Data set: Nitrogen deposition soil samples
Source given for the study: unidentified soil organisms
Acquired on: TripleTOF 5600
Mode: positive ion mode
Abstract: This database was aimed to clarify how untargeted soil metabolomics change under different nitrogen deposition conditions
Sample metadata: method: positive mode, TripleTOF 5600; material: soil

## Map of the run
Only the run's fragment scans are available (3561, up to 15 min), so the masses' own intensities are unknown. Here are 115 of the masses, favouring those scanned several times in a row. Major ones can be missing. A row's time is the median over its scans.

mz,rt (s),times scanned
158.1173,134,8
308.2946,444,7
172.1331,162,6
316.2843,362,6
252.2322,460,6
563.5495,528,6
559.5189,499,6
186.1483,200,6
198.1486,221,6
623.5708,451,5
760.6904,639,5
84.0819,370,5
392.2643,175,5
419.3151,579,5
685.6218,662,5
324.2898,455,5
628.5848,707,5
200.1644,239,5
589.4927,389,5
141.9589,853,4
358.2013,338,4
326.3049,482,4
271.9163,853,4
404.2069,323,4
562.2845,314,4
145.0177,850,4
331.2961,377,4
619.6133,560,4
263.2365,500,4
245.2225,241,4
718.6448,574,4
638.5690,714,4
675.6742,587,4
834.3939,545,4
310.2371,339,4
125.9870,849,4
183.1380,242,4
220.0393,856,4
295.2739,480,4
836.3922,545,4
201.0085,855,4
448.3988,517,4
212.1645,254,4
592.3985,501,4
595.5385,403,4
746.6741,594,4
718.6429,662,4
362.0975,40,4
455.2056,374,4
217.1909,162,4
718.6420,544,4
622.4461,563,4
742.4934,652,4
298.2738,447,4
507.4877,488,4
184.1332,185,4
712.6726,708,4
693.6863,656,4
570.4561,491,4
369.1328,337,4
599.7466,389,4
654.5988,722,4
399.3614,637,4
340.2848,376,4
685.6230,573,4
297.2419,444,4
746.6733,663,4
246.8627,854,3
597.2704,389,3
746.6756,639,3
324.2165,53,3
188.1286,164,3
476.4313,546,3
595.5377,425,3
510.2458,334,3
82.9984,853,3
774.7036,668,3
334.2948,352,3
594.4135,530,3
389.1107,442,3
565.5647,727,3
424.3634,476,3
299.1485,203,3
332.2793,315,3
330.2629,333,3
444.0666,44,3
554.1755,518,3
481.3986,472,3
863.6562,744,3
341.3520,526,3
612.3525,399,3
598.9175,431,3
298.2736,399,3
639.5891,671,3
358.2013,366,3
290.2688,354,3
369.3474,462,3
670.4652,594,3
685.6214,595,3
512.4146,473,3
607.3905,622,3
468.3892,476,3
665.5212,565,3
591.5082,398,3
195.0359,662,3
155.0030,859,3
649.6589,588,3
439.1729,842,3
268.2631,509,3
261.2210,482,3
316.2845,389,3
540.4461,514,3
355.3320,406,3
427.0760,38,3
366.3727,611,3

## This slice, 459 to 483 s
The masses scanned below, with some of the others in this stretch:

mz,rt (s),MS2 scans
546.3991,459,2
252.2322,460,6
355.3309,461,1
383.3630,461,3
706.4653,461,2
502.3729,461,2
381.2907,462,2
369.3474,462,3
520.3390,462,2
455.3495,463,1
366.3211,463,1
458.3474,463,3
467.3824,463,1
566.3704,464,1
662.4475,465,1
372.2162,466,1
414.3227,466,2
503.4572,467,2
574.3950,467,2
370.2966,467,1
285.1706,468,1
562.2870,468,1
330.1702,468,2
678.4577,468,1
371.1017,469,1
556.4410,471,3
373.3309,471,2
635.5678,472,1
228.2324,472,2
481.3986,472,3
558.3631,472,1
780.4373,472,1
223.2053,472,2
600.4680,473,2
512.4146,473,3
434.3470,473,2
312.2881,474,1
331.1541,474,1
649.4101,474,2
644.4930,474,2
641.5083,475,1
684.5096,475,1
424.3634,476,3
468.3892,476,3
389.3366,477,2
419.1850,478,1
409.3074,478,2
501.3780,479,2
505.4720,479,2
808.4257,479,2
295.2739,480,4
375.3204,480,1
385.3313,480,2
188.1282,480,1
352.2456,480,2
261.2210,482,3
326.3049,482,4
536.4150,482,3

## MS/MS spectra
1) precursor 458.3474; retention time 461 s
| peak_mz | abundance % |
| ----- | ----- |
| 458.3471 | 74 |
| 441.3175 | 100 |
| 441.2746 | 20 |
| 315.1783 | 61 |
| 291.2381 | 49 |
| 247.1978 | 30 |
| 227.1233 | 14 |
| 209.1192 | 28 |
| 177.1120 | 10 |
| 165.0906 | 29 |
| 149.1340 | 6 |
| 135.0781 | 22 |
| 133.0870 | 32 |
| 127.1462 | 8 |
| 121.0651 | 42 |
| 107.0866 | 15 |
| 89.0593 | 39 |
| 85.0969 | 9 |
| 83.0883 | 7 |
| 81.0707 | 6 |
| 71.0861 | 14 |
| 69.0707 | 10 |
Ion formula C25H48NO6+; adduct and structure open. Class: Benzene and substituted derivatives.
Peaks: 458.3471 C25H48NO6+ precursor; 441.3175 C25H45O6+ (loss of NH3); 315.1783 C16H27O6+; 165.0906 C10H13O2+; 149.1340 C11H17+; 121.0651 C8H9O+; 107.0866 C8H11+; 81.0707 C6H9+; 71.0861 C5H11+; 69.0707 C5H9+

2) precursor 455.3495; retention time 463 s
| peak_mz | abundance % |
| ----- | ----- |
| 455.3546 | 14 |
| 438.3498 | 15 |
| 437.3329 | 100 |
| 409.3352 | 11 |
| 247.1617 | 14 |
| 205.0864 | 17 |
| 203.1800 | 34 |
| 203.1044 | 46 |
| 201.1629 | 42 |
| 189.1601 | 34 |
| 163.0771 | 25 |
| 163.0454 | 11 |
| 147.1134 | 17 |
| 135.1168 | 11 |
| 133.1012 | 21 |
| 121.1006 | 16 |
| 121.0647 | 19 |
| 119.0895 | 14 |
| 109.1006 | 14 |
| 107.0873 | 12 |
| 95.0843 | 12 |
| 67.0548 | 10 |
Ion formula probably C30H47O3+. Class: Prenol lipids.
Structure candidates for C30H46O3 [M+H]+, most likely first: 0.10 3-Hydroxy-11-ursen-28,13-olide, CC1CCC23CCC4(C)C5(C)CCC6C(C)(C)C(O)CCC6(C)C5C=CC4(OC2=O)C3C1C; 0.90 none of these
Peaks: 455.3546 C30H47O3+ precursor; 205.0864 C12H13O3+; 203.1800 C15H23+; 203.1044 C13H15O2+; 201.1629 C15H21+; 135.1168 C10H15+; 133.1012 C10H13+; 121.1006 C9H13+; 121.0647 C8H9O+; 109.1006 C8H13+; 95.0843 C7H11+; 67.0548 C5H7+

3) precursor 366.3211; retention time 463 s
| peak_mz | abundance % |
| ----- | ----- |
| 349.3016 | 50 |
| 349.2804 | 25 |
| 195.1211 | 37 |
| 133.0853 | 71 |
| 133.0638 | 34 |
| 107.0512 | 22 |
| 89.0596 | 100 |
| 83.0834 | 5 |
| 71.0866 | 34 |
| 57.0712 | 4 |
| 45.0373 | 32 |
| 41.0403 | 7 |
Likely formula C19H40O5 ([M+NH4]+, ion C19H44NO5+). Class: Organooxygen compounds.
Structure candidates for C19H40O5 [M+NH4]+, most likely first: 0.50 2-[2-[2-(2-undecoxyethoxy)ethoxy]ethoxy]ethanol, CCCCCCCCCCCOCCOCCOCCOCCO; 0.04 2-[2-[2-[2-(9-methyldecoxy)ethoxy]ethoxy]ethoxy]ethanol, CC(C)CCCCCCCCOCCOCCOCCOCCO; 0.46 none of these
Peaks: 195.1211 C8H19O5+; 71.0866 C5H11+; 57.0712 C4H9+; 41.0403 C3H5+

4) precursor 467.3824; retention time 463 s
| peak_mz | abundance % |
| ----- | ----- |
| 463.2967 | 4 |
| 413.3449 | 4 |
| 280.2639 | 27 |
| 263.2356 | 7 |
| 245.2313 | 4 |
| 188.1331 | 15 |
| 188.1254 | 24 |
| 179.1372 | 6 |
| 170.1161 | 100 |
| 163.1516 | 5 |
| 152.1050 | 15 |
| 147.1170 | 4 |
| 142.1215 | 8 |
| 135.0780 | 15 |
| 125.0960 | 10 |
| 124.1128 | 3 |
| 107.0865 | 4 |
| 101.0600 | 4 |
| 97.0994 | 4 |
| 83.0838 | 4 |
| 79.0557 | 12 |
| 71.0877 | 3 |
Ion formula probably C27H51N2O4+.
Peaks: 280.2639 C18H34NO+; 179.1372 C7H19N2O3+; 170.1161 C9H16NO2+; 147.1170 C11H15+; 142.1215 C8H16NO+; 135.0780 C4H11N2O3+; 125.0960 C8H13O+; 107.0865 C8H11+; 101.0600 C5H9O2+; 79.0557 C6H7+

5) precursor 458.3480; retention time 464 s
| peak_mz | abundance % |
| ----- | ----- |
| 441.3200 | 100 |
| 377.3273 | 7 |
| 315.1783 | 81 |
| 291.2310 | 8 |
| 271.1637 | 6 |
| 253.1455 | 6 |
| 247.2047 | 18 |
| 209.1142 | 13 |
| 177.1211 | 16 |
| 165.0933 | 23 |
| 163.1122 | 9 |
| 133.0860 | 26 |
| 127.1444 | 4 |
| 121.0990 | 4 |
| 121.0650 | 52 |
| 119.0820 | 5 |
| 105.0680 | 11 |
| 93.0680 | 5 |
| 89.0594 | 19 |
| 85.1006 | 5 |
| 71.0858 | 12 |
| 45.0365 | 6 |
Tentatively CCCCCCC(C)(C)c1ccc(OCCOCCOCCOCCOCCO)cc1 or a related isomer (C25H44O6, [M+NH4]+). Class: Benzene and substituted derivatives.
Structure candidates for C25H44O6 [M+NH4]+, most likely first: 0.30 CCCCCCC(C)(C)c1ccc(OCCOCCOCCOCCOCCO)cc1; 0.12 CCCCCCCCCc1ccc(OCCOCCOCCOCCOCCO)cc1; 0.03 CCC(C)CCC(CC)c1ccc(OCCOCCOCCOCCOCCO)cc1; 0.55 none of these
Peaks: 441.3200 C25H45O6+ (loss of NH3); 377.3273 C21H45O5+ (loss of C4H3NO); 315.1783 C16H27O6+; 247.2047 C17H27O+; 163.1122 C11H15O+; 121.0650 C8H9O+; 85.1006 C6H13+; 71.0858 C5H11+

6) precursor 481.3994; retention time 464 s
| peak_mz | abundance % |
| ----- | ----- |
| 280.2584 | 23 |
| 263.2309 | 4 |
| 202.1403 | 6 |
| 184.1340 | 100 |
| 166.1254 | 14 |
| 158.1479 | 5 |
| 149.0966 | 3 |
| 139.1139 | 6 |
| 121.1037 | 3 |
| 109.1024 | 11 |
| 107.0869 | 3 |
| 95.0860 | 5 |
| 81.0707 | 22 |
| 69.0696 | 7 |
Ion formula C28H53N2O4+; adduct and structure open.
Peaks: 263.2309 C13H31N2O3+; 184.1340 C10H18NO2+; 109.1024 C8H13+; 95.0860 C7H11+; 81.0707 C6H9+; 69.0696 C5H9+

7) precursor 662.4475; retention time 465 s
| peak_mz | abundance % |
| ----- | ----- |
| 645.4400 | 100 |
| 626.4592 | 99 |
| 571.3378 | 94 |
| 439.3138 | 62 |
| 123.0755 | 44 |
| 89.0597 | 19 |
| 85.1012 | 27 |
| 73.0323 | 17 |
Fragments with one fitting formula: 89.0597 C4H9O2+, 85.1012 C6H13+. Formula: undetermined. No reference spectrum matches.

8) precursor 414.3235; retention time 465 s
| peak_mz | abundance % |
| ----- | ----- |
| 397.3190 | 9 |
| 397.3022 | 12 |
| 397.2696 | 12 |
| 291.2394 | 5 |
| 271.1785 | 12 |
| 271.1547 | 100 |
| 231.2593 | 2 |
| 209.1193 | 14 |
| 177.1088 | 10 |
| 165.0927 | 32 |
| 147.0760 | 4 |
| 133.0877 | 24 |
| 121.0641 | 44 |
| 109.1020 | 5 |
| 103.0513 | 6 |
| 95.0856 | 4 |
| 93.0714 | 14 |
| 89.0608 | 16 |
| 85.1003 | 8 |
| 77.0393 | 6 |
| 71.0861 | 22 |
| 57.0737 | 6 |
Ion formula C23H44NO5+; adduct and structure open.
Peaks: 271.1547 C14H23O5+; 165.0927 C10H13O2+; 121.0641 C8H9O+; 109.1020 C8H13+; 95.0856 C7H11+; 93.0714 C7H9+; 85.1003 C6H13+; 77.0393 C6H5+; 71.0861 C5H11+

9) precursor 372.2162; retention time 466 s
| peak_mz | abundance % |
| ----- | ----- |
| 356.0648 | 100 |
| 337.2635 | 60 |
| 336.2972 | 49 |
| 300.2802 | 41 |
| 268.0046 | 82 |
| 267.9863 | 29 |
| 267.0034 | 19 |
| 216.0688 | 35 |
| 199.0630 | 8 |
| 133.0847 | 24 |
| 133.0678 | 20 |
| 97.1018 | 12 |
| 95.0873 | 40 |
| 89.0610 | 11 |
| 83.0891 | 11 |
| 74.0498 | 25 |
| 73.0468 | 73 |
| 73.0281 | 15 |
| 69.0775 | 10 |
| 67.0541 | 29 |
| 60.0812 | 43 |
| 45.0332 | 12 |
Ion formula C22H30NO4+; adduct and structure open. Another ion of the same compound would help confirm this. Much of the strong signal is not assigned to this ion.

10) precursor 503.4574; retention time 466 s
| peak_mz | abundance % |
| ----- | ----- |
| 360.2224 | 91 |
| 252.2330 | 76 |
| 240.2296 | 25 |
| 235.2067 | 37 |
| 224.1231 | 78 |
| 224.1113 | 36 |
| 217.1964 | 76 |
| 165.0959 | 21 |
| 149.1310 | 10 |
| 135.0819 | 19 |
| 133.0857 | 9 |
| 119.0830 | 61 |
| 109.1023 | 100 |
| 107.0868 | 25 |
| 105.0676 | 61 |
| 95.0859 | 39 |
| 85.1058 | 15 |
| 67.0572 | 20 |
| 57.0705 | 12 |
Ion formula C32H59N2O2+; adduct and structure open. Another ion of the same compound would help confirm this.
Peaks: 252.2330 C16H30NO+; 240.2296 C15H30NO+; 235.2067 C16H27O+; 217.1964 C16H25+; 149.1310 C11H17+; 135.0819 C9H11O+; 119.0830 C4H11N2O2+; 109.1023 C8H13+; 107.0868 C8H11+; 95.0859 C7H11+; 57.0705 C4H9+

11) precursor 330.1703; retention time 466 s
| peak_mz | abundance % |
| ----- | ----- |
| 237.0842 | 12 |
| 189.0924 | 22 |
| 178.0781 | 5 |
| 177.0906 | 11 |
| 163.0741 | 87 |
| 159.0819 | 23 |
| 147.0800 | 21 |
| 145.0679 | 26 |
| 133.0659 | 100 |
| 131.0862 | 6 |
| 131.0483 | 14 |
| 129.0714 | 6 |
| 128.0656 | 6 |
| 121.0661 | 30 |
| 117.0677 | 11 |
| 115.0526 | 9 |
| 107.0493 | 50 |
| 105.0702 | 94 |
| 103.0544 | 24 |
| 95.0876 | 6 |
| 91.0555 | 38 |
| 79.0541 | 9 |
C19H20O4, [M+NH4]+: 2,2`-{Methylenebis[(4,1-phenylene)oxymethylene]}bis(oxirane) or an isomer (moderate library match). c1cc(OCC2CO2)ccc1Cc1ccc(OCC2CO2)cc1.
Peaks: 189.0924 C12H13O2+; 163.0741 C10H11O2+; 159.0819 C11H11O+; 147.0800 C10H11O+; 133.0659 C9H9O+; 129.0714 C10H9+; 121.0661 C8H9O+; 115.0526 C9H7+; 107.0493 C7H7O+; 103.0544 C8H7+; 91.0555 C7H7+; 79.0541 C6H7+

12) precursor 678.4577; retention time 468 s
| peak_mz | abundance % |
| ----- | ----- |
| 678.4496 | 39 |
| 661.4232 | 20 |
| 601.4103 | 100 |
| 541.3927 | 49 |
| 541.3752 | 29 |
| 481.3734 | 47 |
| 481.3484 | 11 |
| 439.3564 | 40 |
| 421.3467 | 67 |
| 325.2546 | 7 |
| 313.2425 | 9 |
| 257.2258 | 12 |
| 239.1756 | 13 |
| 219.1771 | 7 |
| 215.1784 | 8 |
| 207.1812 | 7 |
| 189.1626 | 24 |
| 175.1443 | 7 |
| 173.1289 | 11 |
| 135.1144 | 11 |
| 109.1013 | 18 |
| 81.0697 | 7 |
Likely formula C38H60O9 ([M+NH4]+, ion C38H64NO9+).
Peaks: 678.4496 C38H64NO9+ precursor; 601.4103 C36H57O7+ (loss of C2H7NO2); 541.3927 C34H53O5+; 541.3752 C30H53O8+; 481.3734 C25H53O8+; 481.3484 C28H49O6+; 439.3564 C30H47O2+; 421.3467 C30H45O+; 325.2546 C23H33O+; 257.2258 C19H29+; 215.1784 C16H23+; 189.1626 C14H21+; 109.1013 C8H13+; 81.0697 C6H9+

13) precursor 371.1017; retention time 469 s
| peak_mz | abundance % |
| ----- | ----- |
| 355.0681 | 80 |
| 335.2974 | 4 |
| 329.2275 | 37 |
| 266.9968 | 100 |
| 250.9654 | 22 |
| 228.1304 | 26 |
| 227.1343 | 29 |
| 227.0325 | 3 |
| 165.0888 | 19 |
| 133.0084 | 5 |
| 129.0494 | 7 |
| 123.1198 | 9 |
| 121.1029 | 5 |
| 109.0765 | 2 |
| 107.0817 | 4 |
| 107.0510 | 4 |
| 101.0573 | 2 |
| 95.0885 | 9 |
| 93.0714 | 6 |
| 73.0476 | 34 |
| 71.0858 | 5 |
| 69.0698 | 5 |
Fragments with one fitting formula: 93.0714 C7H9+, 71.0858 C5H11+, 69.0698 C5H9+. Formula: undetermined. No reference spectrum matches.

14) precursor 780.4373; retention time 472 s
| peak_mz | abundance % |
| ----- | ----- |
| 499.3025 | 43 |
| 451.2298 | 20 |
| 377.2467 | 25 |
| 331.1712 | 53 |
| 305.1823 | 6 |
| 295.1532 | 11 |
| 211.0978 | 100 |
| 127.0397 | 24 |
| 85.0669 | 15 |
Ion formula C37H66NO16+; adduct and structure open. Class: Saccharolipids.
Peaks: 377.2467 C26H33O2+; 331.1712 C23H23O2+; 295.1532 C16H23O5+; 211.0978 C11H15O4+; 127.0397 C6H7O3+

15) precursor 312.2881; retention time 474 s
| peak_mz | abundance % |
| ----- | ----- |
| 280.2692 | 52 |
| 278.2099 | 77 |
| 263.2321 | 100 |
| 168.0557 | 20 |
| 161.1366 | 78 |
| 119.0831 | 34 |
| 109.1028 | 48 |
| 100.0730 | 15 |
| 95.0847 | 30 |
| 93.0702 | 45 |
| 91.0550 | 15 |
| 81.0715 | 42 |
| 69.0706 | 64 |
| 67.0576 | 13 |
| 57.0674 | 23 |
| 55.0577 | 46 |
Fragments with one fitting formula: 109.1028 C8H13+, 93.0702 C7H9+, 81.0715 C6H9+, 69.0706 C5H9+. Formula: undetermined. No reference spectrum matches.

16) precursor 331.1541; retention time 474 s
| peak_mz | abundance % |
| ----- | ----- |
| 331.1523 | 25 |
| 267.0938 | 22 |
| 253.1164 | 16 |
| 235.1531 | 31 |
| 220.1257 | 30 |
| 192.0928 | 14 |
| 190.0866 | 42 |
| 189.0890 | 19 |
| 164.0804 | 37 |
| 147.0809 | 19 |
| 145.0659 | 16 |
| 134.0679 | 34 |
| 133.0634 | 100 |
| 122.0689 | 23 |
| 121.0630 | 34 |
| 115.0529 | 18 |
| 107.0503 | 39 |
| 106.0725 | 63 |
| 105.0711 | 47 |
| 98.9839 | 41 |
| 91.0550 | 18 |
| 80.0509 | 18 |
Likely formula C19H22O5 ([M+H]+, ion C19H23O5+).

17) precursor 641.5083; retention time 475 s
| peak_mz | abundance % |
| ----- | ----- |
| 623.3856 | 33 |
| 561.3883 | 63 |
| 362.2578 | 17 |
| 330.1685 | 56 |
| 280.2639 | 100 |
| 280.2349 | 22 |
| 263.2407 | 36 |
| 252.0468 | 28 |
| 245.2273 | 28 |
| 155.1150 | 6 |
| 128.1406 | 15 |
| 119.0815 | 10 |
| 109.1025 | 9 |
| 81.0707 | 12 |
Fragments with one fitting formula: 109.1025 C8H13+, 81.0707 C6H9+. Formula: undetermined. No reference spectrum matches.

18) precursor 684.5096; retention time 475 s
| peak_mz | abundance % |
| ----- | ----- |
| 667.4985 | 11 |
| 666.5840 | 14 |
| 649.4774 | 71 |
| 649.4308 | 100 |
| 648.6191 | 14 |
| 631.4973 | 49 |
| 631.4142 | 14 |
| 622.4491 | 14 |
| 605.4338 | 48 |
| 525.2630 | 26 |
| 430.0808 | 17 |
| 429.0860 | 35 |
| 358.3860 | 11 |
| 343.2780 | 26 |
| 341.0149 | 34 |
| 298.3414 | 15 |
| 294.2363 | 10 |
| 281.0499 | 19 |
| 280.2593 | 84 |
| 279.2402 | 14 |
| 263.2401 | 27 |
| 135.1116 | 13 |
Mass differences fit H2O + NH3 to 649.4774. Fragments with one fitting formula: 135.1116 C5H15N2O2+. Formula: undetermined. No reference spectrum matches.

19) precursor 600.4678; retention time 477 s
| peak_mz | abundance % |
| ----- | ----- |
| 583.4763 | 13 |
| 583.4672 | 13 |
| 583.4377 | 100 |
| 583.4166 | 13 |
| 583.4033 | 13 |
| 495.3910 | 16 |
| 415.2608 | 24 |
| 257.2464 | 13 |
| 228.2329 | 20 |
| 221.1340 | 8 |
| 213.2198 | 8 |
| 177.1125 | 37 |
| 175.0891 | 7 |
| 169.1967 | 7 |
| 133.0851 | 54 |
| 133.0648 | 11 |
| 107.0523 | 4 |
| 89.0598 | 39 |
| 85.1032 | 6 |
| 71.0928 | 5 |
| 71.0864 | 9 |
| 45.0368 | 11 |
Likely Polidocanol, CCCCCCCCCCCCOCCOCCOCCOCCOCCOCCOCCOCCOCCO or a close isomer (C30H62O10, [M+NH4]+). Class: Organooxygen compounds.
Peaks: 583.4377 C30H63O10+ (loss of NH3); 495.3910 C26H55O8+; 257.2464 C16H33O2+; 228.2329 C14H30NO+; 221.1340 C17H17+; 213.2198 C14H29O+; 177.1125 C8H17O4+; 169.1967 C12H25+; 133.0851 C6H13O3+; 133.0648 C9H9O+; 89.0598 C4H9O2+; 71.0864 C5H11+

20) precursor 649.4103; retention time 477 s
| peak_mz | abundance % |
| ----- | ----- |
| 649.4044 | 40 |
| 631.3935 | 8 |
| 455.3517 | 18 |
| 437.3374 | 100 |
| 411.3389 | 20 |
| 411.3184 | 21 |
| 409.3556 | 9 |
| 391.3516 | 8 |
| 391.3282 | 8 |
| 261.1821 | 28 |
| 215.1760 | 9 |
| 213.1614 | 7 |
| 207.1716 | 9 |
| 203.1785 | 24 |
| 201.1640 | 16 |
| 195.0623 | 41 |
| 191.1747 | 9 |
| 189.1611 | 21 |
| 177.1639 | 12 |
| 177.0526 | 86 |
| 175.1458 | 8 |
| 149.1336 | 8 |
Tentatively Eucalyptolic acid, COc1cc(C=CC(=O)OC2C(O)CC3(C)C(CCC4(C)C3CC=C3C5CC(C)(C)CCC5(C(=O)O)CCC34C)C2(C)C)ccc1O or a related isomer (C40H56O7, [M+H]+). Class: Prenol lipids. A better scan would help confirm this.
Peaks: 649.4044 C40H57O7+ precursor; 631.3935 C40H55O6+ (loss of H2O); 455.3517 C30H47O3+; 437.3374 C30H45O2+; 261.1821 C17H25O2+; 203.1785 C15H23+; 201.1640 C15H21+; 177.1639 C13H21+; 149.1336 C11H17+

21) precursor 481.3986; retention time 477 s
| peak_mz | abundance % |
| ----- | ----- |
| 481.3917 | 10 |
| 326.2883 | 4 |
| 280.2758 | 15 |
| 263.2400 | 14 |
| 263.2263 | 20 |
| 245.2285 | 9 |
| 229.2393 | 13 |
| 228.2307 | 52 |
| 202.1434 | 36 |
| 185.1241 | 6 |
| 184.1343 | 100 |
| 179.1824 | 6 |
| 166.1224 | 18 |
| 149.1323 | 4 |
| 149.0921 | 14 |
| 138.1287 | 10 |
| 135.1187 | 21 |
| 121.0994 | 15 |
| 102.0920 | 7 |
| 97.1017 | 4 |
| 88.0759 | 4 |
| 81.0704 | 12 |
Fragments with one fitting formula: 138.1287 C9H16N+, 81.0704 C6H9+. Formula: undetermined. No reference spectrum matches.

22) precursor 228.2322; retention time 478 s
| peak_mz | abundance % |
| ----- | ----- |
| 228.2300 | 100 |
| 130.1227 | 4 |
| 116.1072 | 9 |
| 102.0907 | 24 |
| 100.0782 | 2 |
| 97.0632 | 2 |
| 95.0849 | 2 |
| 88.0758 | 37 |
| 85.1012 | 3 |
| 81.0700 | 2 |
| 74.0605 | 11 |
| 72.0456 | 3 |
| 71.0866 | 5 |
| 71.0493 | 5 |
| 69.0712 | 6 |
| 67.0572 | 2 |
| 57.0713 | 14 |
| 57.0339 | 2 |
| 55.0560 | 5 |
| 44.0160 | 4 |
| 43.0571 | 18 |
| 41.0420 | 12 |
Ion formula C14H30NO+; adduct and structure open. Class: Fatty Acyls. Possibly formed in the source.
Peaks: 228.2300 C14H30NO+ precursor; 130.1227 C7H16NO+ (loss of C7H14); 116.1072 C6H14NO+; 102.0907 C5H12NO+; 97.0632 C6H9O+; 95.0849 C7H11+; 88.0758 C4H10NO+; 85.1012 C6H13+; 81.0700 C6H9+; 74.0605 C3H8NO+; 72.0456 C3H6NO+; 71.0866 C5H11+; 71.0493 C4H7O+; 69.0712 C5H9+; 57.0713 C4H9+; 57.0339 C3H5O+

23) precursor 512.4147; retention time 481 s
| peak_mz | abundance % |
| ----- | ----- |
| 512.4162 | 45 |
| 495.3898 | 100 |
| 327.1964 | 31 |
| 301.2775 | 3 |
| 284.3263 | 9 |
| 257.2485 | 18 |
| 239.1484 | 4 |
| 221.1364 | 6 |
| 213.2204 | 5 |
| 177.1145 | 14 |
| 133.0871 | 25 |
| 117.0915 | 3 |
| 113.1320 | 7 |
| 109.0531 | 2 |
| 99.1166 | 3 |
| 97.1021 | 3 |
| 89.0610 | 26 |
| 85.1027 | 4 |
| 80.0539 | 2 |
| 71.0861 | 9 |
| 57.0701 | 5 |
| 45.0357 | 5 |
Tentatively Dodecylheptaglycol, CCCCCCCCCCCCOCCOCCOCCOCCOCCOCCOCCO or a related isomer (C26H54O8, [M+NH4]+). Class: Organooxygen compounds.
Peaks: 512.4162 C26H58NO8+ precursor; 495.3898 C26H55O8+ (loss of NH3); 257.2485 C16H33O2+; 221.1364 C10H21O5+; 213.2204 C14H29O+; 133.0871 C6H13O3+; 113.1320 C8H17+; 89.0610 C4H9O2+; 71.0861 C5H11+; 57.0701 C4H9+

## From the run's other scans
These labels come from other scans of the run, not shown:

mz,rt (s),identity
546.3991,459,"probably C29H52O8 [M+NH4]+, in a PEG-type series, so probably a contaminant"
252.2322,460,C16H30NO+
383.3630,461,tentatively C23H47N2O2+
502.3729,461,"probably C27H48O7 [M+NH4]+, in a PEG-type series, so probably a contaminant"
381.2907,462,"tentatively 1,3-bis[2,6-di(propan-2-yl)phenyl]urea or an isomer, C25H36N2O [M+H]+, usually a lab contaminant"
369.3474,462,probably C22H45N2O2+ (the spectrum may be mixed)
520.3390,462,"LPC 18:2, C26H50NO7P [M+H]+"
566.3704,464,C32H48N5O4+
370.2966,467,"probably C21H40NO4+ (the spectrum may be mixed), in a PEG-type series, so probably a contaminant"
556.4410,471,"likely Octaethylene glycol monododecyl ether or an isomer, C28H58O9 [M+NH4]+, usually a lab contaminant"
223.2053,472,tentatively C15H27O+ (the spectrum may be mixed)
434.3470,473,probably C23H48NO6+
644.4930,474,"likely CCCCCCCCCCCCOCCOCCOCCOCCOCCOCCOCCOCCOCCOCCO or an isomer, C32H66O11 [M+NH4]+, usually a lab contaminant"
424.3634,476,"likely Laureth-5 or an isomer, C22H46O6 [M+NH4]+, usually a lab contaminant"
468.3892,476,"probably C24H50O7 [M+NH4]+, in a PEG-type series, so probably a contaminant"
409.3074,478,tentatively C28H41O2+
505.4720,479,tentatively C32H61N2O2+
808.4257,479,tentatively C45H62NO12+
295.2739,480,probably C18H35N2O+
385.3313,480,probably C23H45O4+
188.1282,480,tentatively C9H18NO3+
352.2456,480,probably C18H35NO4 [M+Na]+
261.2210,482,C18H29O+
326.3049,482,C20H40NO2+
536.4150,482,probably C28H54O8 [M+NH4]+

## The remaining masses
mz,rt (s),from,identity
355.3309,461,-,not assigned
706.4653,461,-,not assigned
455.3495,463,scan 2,tentatively C30H47O3+
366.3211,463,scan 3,probably C19H40O5 [M+NH4]+
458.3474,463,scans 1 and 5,"tentatively CCCCCCC(C)(C)c1ccc(OCCOCCOCCOCCOCCO)cc1 or an isomer, C25H44O6 [M+NH4]+, usually a lab contaminant"
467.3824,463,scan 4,tentatively C27H51N2O4+
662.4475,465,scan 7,not assigned
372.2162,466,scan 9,probably C22H30NO4+ (the spectrum may be mixed)
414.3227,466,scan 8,"C23H44NO5+, in a PEG-type series, so probably a contaminant"
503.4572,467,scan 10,probably C32H59N2O2+
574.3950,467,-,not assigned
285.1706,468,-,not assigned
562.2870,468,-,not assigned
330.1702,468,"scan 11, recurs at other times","tentatively 2,2`-{Methylenebis[(4,1-phenylene)oxymethylene]}bis(oxirane) or an isomer, C19H20O4 [M+NH4]+, usually a lab contaminant (perhaps background, or a peak's tail)"
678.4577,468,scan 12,probably C38H60O9 [M+NH4]+
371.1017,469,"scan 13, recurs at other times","not assigned (perhaps background, or a peak's tail)"
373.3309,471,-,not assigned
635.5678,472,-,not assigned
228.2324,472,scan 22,C14H30NO+
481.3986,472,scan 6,C28H53N2O4+
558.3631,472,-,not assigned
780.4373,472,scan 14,C37H66NO16+
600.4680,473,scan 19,"likely Polidocanol or an isomer, C30H62O10 [M+NH4]+, usually a lab contaminant"
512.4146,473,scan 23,"tentatively Dodecylheptaglycol or an isomer, C26H54O8 [M+NH4]+, usually a lab contaminant"
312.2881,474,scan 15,not assigned
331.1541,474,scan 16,probably C19H22O5 [M+H]+
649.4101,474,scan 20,"tentatively Eucalyptolic acid or an isomer, C40H56O7 [M+H]+"
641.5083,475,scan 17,not assigned
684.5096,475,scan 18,not assigned
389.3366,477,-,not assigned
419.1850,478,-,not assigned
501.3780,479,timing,probably [M+H-H2O]+ of the molecule that gives 536.4150 (C28H54O8)
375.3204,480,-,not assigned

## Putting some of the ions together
- At 482 s, 2 masses probably come from one molecule, C28H54O8: 536.4150 [M+NH4]+ and 501.3780 [M+H-H2O]+.